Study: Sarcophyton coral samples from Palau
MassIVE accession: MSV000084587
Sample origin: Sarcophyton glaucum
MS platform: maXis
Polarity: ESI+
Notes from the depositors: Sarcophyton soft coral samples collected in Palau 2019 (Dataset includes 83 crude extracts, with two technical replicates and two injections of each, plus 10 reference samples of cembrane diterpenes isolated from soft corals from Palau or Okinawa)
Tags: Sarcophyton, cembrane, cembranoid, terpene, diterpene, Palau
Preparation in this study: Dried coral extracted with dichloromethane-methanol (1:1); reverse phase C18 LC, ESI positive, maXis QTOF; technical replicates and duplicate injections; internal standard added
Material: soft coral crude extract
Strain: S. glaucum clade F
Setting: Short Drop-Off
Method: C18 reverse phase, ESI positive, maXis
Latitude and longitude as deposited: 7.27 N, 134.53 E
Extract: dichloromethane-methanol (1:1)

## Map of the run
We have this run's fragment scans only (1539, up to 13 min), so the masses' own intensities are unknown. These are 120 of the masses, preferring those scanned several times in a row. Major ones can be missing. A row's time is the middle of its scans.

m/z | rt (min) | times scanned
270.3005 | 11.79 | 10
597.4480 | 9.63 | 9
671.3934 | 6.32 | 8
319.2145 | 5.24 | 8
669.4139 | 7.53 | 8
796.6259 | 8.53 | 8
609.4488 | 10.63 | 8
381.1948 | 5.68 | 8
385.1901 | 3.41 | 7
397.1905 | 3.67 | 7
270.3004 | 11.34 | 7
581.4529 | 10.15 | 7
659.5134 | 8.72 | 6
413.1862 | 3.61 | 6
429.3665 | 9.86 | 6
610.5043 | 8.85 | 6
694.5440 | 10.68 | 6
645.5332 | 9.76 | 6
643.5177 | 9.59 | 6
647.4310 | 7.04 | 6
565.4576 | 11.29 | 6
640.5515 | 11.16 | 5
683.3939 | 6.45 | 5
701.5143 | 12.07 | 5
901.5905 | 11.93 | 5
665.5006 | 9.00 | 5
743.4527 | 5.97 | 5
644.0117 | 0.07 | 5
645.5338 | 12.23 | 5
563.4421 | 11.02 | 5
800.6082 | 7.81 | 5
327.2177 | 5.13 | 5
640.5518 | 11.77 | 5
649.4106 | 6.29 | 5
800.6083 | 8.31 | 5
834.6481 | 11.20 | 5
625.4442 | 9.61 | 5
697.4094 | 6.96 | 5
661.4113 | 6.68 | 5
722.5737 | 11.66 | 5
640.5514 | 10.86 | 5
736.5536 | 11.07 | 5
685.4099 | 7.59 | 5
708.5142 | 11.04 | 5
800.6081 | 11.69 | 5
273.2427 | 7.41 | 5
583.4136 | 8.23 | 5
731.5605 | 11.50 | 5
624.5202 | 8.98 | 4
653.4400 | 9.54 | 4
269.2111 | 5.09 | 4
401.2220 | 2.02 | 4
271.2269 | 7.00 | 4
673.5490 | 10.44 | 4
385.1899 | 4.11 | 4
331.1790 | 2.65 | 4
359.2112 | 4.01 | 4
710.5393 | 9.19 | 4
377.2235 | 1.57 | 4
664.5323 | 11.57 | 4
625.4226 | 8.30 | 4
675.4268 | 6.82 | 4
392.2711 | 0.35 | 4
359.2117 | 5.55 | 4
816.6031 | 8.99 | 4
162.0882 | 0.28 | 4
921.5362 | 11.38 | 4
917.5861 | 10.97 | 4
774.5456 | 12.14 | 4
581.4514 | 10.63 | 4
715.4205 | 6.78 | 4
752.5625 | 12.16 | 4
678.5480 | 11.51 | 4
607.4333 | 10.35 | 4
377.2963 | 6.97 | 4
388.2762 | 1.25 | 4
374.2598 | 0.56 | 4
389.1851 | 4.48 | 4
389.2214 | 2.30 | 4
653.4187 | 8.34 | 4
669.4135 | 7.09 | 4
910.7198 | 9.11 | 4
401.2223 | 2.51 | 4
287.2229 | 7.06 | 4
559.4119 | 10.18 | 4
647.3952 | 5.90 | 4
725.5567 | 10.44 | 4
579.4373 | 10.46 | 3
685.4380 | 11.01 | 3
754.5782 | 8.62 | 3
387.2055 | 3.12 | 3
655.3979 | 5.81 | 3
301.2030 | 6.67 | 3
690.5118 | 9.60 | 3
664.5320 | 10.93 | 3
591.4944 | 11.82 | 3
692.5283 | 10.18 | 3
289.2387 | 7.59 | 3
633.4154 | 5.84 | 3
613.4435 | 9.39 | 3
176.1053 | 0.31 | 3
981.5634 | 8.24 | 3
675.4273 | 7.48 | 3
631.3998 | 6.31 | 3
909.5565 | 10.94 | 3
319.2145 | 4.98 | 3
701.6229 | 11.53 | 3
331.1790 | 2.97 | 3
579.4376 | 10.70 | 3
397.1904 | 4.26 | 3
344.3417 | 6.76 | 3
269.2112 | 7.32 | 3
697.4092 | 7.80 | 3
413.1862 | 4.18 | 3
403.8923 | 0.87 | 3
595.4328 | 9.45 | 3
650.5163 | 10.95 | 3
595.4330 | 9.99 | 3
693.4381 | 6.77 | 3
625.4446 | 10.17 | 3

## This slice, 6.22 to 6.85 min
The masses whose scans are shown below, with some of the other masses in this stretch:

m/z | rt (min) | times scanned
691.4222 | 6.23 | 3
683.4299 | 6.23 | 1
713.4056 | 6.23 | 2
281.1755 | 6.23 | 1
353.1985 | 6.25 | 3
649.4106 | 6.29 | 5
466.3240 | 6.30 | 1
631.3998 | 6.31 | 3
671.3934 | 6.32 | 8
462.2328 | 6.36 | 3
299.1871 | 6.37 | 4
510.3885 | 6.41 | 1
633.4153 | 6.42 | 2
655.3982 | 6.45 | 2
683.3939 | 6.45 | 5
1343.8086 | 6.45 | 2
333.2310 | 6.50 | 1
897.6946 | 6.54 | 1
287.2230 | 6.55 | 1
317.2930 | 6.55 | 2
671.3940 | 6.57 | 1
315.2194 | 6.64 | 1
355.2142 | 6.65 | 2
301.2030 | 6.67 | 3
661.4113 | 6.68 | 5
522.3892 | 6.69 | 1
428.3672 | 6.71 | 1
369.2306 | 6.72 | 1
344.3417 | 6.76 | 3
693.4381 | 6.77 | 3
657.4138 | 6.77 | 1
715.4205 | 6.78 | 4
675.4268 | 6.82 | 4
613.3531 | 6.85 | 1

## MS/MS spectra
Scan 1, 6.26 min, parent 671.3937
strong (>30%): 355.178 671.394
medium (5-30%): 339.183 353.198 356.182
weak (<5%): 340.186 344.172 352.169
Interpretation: Tentative composition C40H56NaO7+. This ion alone may not settle the call.

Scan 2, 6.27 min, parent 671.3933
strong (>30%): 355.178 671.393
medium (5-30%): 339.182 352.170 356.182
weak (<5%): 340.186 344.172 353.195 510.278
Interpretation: Tentative composition C40H56NaO7+. This ion alone may not settle the call.

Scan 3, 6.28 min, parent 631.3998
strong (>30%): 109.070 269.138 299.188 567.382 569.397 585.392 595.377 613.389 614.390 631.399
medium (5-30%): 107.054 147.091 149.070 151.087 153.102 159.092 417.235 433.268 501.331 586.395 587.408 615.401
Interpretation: Tentative composition C40H55O6+. This ion alone may not settle the call.

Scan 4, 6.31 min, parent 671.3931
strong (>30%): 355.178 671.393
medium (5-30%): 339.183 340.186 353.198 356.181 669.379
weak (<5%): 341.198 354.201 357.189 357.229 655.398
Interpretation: Tentative composition C40H56NaO7+. This ion alone may not settle the call.

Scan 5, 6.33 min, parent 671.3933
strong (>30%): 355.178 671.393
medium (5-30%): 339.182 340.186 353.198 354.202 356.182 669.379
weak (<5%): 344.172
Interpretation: Tentative composition C40H56NaO7+. This ion alone may not settle the call.

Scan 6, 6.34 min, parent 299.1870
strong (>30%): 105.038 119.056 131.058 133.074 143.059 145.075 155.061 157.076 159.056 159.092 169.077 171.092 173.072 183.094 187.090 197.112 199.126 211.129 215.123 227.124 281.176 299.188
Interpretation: Neutral losses: H2O to 281.176. Low-mass fragments fit 157.076 C10H9N2+, 155.061 C10H7N2+.

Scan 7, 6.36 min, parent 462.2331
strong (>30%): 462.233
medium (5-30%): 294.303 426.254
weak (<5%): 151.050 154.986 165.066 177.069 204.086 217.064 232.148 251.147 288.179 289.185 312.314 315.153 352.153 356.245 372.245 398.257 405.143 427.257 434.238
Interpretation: Neutral losses: CO to 434.238, HCl to 426.254.

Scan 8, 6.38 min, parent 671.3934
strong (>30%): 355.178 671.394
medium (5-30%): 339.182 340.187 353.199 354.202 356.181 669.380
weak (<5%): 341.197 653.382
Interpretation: Tentative composition C40H56NaO7+. This ion alone may not settle the call.

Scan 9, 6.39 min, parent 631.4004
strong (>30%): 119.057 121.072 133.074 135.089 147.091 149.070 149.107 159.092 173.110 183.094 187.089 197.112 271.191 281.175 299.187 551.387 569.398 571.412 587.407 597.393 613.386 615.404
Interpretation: Tentative composition C40H55O6+. This ion alone may not settle the call. Much of the strong signal is not assigned to this ion.

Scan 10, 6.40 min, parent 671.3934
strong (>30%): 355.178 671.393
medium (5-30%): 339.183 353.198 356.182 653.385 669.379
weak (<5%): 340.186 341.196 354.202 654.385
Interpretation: Tentative composition C40H56NaO7+. This ion alone may not settle the call.

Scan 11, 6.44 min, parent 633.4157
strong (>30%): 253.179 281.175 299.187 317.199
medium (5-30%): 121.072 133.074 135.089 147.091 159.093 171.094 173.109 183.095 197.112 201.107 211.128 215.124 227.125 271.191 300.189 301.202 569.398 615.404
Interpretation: Composition C40H57O6+; not identified further. This ion alone may not settle the call. Much of the strong signal is not assigned to this ion.

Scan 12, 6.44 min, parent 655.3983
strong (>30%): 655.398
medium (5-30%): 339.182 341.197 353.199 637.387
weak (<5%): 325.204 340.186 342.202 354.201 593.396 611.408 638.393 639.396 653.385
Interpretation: Ion C40H56NaO6+, likely [M+Na]+ of C40H56O6; structure open.

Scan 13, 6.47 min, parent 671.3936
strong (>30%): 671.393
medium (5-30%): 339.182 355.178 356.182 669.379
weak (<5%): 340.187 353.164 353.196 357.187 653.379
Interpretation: Tentative composition C40H56NaO7+. This ion alone may not settle the call.

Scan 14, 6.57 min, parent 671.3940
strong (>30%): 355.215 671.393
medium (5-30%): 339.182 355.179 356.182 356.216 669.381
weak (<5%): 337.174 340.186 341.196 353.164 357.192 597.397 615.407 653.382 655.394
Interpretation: Tentative composition C40H56NaO7+. This ion alone may not settle the call.

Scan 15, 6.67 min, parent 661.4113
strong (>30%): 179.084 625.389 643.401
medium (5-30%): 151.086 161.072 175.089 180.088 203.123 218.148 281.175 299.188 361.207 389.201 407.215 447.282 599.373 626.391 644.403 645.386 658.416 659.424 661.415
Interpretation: Neutral losses: H2O to 643.401, 2 H2O to 625.389. Low-mass fragments fit 151.086 C8H11N2O+.

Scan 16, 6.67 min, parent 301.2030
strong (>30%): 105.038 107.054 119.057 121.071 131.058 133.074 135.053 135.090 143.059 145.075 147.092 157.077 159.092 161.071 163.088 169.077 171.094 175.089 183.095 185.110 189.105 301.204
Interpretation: Not annotated.

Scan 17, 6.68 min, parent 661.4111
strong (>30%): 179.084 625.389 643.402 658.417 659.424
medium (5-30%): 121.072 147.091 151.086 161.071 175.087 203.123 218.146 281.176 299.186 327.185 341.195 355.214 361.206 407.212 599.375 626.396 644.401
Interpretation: Tentative composition C41H57O7+.

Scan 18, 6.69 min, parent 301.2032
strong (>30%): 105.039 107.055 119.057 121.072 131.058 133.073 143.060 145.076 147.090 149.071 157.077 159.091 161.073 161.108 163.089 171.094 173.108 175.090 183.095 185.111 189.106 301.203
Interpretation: Low-mass fragments fit 145.076 C9H9N2+.

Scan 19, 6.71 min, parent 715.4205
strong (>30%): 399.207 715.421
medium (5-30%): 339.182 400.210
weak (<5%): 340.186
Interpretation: Tentative composition C42H60NaO8+. This ion alone may not settle the call.

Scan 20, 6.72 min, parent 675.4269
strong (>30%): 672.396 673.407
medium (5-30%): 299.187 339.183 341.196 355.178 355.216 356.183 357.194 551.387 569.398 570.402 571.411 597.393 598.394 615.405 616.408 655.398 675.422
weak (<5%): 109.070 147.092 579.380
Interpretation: Tentative composition C42H59O7+.

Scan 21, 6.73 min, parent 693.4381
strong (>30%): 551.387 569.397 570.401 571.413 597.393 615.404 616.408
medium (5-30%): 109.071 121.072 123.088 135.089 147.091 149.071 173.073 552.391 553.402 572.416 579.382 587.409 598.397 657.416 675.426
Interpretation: Tentative composition C42H61O8+. Confidence 0.59.
Assigned peaks:
- 551.387 = C39H51O2+
- 553.402 = C39H53O2+
- 569.397 = C39H53O3+
- 571.413 = C39H55O3+
- 579.382 = C40H51O3+
- 587.409 = C39H55O4+
- 597.393 = C40H53O4+
- 615.404 = C40H55O5+
- 657.416 = C42H57O6+
- 675.426 = C42H59O7+
Candidates for C42H60O8 [M+H]+, with the chance of each:
- CC(=O)OC1CC(C)=CCCC(C)CC(=O)CC23C(=O)OC(C1C(C)C)C2CC(C)=C1CCC2=CCCC(C)(OC2=O)C(O)CCC(C)=CC13 (22%)
- none of these (78%)

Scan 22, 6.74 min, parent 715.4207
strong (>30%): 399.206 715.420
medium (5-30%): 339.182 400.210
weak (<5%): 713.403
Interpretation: Tentative composition C42H60NaO8+. This ion alone may not settle the call.

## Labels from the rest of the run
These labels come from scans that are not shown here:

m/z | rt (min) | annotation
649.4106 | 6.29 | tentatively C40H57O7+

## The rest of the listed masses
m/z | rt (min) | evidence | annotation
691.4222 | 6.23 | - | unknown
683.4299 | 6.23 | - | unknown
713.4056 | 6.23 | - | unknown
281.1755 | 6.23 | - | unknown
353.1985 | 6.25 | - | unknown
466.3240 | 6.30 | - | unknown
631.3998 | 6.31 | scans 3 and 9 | tentatively C40H55O6+
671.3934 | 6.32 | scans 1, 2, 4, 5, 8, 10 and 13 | tentatively C40H56NaO7+
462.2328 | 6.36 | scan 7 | unknown
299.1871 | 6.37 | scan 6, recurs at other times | unknown (perhaps background, or a peak's tail)
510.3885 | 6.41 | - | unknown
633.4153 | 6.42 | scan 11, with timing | probably [M+H]+ of the molecule that gives 655.3982 (C40H56O6)
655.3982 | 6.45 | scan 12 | probably C40H56O6 [M+Na]+
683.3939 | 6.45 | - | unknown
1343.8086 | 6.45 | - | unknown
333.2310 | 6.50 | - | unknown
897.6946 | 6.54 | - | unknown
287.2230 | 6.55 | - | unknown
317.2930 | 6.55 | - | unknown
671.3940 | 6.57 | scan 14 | tentatively C40H56NaO7+
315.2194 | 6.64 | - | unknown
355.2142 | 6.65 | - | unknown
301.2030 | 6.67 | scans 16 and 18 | unknown
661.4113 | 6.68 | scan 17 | tentatively C41H57O7+
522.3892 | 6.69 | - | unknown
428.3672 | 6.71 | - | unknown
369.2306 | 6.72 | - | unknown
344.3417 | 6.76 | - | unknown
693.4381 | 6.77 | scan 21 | tentatively C42H61O8+
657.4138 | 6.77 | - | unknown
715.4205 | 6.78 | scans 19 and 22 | tentatively C42H60NaO8+
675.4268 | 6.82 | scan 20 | tentatively C42H59O7+
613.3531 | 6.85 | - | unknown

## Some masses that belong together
- At 6.45 min, 2 masses probably come from one molecule, C40H56O6: 655.3982 [M+Na]+ and 633.4153 [M+H]+.